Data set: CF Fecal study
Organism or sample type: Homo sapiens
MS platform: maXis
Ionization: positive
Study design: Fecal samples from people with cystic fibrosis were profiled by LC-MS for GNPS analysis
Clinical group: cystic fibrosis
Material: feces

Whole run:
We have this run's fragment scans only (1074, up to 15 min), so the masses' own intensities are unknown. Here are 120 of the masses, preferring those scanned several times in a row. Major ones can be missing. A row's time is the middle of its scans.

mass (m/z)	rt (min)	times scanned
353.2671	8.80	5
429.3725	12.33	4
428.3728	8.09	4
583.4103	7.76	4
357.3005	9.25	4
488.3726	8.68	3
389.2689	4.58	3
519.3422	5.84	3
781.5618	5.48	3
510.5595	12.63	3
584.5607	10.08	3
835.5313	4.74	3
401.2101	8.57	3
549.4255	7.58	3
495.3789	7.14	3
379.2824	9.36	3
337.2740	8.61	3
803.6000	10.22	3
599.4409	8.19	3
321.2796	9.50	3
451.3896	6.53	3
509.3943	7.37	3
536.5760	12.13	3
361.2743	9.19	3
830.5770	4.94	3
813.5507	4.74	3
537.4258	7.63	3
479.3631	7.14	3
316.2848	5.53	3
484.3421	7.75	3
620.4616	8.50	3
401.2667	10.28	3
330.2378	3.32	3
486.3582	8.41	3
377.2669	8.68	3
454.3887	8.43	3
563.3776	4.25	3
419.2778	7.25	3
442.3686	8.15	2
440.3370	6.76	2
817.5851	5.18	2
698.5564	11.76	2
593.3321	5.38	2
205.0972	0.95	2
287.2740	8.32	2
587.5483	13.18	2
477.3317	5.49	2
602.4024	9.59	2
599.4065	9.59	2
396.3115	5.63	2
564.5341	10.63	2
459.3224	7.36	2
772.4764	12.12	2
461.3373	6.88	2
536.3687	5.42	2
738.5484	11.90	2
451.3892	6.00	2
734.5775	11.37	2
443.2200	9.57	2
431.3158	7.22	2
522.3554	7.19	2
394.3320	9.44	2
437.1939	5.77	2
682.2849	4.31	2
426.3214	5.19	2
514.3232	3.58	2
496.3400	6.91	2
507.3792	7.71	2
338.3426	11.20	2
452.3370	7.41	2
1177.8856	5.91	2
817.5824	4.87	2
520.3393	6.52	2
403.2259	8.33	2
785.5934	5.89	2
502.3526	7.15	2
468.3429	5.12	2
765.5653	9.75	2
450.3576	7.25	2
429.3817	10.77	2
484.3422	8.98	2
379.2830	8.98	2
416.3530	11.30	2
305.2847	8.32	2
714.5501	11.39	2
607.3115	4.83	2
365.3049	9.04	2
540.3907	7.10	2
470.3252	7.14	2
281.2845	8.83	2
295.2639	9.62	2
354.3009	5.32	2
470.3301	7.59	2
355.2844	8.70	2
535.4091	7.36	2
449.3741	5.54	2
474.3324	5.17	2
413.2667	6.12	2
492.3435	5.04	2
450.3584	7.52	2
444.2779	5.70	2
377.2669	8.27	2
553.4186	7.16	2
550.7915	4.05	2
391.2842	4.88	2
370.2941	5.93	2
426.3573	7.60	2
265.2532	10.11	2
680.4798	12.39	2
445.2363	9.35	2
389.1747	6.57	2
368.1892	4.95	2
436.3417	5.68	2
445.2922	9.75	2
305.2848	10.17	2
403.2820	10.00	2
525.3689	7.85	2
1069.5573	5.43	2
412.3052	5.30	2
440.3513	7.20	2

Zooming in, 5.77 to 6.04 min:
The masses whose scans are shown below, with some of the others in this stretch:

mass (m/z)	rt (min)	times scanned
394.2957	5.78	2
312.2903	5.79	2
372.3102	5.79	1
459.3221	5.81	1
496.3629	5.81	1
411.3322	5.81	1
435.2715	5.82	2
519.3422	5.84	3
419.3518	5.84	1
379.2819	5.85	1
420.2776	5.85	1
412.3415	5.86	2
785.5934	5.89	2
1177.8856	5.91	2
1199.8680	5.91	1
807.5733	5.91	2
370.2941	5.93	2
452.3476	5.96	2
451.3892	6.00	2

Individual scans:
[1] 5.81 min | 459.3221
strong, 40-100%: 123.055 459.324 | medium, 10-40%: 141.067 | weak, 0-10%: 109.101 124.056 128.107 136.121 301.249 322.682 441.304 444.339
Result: Ion formula probably C27H43N2O4+.
Possible structures for C27H42N2O4 [M+H]+ (probability): CCCCCCCCC=CCCCCCCCC(=O)OCC1=COC(C)(c2cnccn2)O1 0.17; none of these 0.83
Annotated peaks: 109.101 C8H13+; 123.055 C6H7N2O+; 128.107 C7H14NO+; 301.249 C16H33N2O3+ loss of C11H10O; 459.324 C27H43N2O4+ (precursor)

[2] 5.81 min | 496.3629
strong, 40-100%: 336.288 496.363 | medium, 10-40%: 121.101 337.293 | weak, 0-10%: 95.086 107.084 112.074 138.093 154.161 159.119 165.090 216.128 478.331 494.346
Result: Small ions: 121.101 C9H13+, 95.086 C7H11+. No confident formula. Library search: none.

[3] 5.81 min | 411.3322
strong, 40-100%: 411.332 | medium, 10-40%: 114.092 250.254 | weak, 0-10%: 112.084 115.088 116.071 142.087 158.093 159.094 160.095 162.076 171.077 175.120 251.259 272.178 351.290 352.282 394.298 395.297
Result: Likely formula C22H42N4O3 ([M+H]+, ion C22H43N4O3+). Class: Carboxylic acids and derivatives. A better scan would help confirm this.
Annotated peaks: 114.092 C6H12NO+; 116.071 C5H10NO2+; 171.077 C7H11N2O3+; 250.254 C17H32N+ loss of C5H11N3O3; 352.282 C19H36N4O2+•; 411.332 C22H43N4O3+ (precursor)

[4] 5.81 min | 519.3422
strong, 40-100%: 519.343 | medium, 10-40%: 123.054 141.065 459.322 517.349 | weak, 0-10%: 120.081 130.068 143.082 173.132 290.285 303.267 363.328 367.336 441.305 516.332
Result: Losses from the precursor: C2H4O2 to 459.322. Small ions: 173.132 C13H17+, 143.082 C6H11N2O2+, 120.081 C8H10N+. No confident formula. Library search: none.

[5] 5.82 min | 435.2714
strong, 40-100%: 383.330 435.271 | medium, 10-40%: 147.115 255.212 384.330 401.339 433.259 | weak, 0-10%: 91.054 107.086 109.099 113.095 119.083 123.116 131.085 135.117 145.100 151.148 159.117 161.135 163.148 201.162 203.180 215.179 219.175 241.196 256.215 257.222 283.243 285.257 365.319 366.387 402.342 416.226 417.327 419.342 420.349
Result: Ion formula probably C23H40NaO6+. This spectrum alone may not be enough to confirm it.

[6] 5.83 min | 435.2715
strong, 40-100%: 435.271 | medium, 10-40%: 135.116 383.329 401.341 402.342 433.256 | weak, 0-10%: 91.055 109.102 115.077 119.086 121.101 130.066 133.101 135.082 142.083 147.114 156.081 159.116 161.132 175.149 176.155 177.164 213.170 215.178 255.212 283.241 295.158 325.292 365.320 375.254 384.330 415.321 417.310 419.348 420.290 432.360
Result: Ion formula probably C23H40NaO6+. This spectrum alone may not be enough to confirm it.

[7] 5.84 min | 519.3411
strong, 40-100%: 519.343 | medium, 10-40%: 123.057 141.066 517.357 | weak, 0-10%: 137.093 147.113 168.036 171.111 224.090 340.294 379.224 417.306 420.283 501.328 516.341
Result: Small ions: 147.113 C6H15N2O2+, 141.066 C6H9N2O2+. No confident formula. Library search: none.

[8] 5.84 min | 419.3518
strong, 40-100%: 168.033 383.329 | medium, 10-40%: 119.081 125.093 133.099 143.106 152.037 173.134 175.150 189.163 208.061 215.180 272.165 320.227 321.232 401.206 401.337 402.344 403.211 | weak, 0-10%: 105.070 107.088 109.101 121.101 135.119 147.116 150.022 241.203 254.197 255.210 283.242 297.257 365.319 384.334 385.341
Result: The ion is C27H47O3+. Much of the strong signal is not assigned to this ion.

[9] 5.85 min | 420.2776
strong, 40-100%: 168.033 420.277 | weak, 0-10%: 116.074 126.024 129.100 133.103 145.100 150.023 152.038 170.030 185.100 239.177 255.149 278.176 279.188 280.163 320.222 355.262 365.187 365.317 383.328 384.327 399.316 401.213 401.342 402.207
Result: Ion formula probably C21H42NO5S+.
Annotated peaks: 150.023 C4H8NO3S+; 152.038 C4H10NO3S+; 168.033 C4H10NO4S+; 320.222 C19H30NO3+; 420.277 C21H42NO5S+ (precursor)

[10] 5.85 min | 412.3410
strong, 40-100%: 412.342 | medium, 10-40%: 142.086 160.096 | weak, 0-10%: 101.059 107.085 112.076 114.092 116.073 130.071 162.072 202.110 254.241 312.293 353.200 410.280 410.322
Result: Ion formula probably C24H46NO4+. A better scan would help confirm this.
Annotated peaks: 101.059 C5H9O2+; 107.085 C8H11+; 112.076 C6H10NO+; 142.086 C7H12NO2+; 160.096 C7H14NO3+; 412.342 C24H46NO4+ (precursor)

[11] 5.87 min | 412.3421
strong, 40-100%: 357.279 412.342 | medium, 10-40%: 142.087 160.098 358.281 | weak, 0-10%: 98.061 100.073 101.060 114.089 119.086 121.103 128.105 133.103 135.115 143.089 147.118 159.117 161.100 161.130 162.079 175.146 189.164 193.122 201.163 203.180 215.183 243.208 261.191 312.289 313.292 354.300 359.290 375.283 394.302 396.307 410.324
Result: Ion formula probably C24H46NO4+.

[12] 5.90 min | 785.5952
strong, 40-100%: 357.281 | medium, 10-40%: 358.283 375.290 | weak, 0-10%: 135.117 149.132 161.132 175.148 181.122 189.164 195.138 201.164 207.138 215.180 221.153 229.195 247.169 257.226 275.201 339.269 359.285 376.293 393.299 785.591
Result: The ion is C48H81O8+.

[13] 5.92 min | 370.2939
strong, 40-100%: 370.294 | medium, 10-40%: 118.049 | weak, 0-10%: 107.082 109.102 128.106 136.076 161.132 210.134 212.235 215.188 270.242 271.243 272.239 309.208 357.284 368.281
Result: The ion is C21H40NO4+. A better scan would help confirm this.

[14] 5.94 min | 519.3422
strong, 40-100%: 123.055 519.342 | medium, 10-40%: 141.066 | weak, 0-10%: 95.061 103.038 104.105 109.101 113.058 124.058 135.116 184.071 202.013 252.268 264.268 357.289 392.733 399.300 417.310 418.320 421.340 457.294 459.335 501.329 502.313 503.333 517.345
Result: Small ions: 141.066 C6H9N2O2+, 123.055 C6H7N2O+, 103.038 C4H7O3+, 95.061 C5H7N2+. No confident formula. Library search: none.

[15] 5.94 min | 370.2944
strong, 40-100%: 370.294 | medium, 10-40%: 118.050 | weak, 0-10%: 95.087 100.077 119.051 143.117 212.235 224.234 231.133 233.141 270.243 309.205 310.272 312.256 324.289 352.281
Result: The ion is C21H40NO4+.

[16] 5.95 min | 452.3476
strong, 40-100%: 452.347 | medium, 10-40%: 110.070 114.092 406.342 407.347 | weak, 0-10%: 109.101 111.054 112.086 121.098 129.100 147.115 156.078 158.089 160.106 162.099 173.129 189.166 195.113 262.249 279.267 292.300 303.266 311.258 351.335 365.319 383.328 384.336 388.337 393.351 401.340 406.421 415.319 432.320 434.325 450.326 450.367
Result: Ion formula probably C25H46N3O4+.
Possible structures for C25H45N3O4 [M+H]+ (probability): CCCCCCCCCCCCCCCCC(O)CC(=O)NC(Cc1cnc[nH]1)C(=O)O (in silico) 0.20; none of these 0.80
Annotated peaks: 109.101 C8H13+; 112.086 C5H10N3+; 114.092 C6H12NO+; 121.098 C4H13N2O2+; 173.129 C8H17N2O2+; 195.113 C10H15N2O2+; 262.249 C13H32N3O2+ loss of C12H14O2; 279.267 C19H35O+ loss of C6H11N3O3; 292.300 C20H38N+ loss of C5H8N2O4; 311.258 C19H35O3+ loss of C6H11N3O; 351.335 C22H43N2O+ loss of C3H3NO3; 383.328 C22H43N2O3+ loss of C3H3NO; 406.342 C24H44N3O2+ loss of CH2O2; 452.347 C25H46N3O4+ (precursor)

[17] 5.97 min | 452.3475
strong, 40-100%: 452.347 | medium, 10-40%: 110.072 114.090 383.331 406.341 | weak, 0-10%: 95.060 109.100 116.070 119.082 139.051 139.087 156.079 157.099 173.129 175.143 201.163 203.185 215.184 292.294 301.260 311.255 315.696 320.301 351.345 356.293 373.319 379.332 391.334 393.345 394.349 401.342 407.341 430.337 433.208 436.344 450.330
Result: Ion formula probably C25H46N3O4+.
Possible structures for C25H45N3O4 [M+H]+ (probability): CCCCCCCCCCCCCCCCC(O)CC(=O)NC(Cc1cnc[nH]1)C(=O)O (in silico) 0.11; none of these 0.89
Annotated peaks: 95.060 C5H7N2+; 110.072 C5H8N3+; 114.090 C6H12NO+; 116.070 C5H10NO2+; 119.082 C4H11N2O2+; 139.051 C6H7N2O2+; 139.087 C7H11N2O+; 173.129 C8H17N2O2+; 175.143 C8H19N2O2+; 201.163 C15H21+; 379.332 C23H43N2O2+ loss of C2H3NO2; 406.341 C24H44N3O2+ loss of CH2O2; 452.347 C25H46N3O4+ (precursor)

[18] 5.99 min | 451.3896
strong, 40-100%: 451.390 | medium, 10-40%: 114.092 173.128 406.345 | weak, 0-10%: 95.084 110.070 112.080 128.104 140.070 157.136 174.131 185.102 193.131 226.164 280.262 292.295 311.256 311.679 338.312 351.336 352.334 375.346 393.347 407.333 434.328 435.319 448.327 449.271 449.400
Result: Ion formula probably C27H51N2O3+.

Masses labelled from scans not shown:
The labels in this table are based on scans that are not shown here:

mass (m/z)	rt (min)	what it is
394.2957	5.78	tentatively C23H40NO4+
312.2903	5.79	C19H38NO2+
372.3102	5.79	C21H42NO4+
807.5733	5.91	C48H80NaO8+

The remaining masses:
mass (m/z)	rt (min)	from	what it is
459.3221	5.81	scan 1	tentatively C27H43N2O4+
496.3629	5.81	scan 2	unknown
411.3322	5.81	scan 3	probably C22H42N4O3 [M+H]+
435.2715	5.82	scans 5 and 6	tentatively C23H40NaO6+
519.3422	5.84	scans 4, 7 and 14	unknown
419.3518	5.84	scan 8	probably C27H47O3+ (the spectrum may be mixed)
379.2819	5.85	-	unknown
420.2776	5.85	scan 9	tentatively C21H42NO5S+
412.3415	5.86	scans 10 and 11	tentatively C24H46NO4+
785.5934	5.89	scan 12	probably C48H81O8+
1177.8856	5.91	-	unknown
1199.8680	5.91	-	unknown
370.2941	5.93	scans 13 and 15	probably C21H40NO4+
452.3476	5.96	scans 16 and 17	tentatively C25H46N3O4+
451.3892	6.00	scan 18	tentatively C27H51N2O3+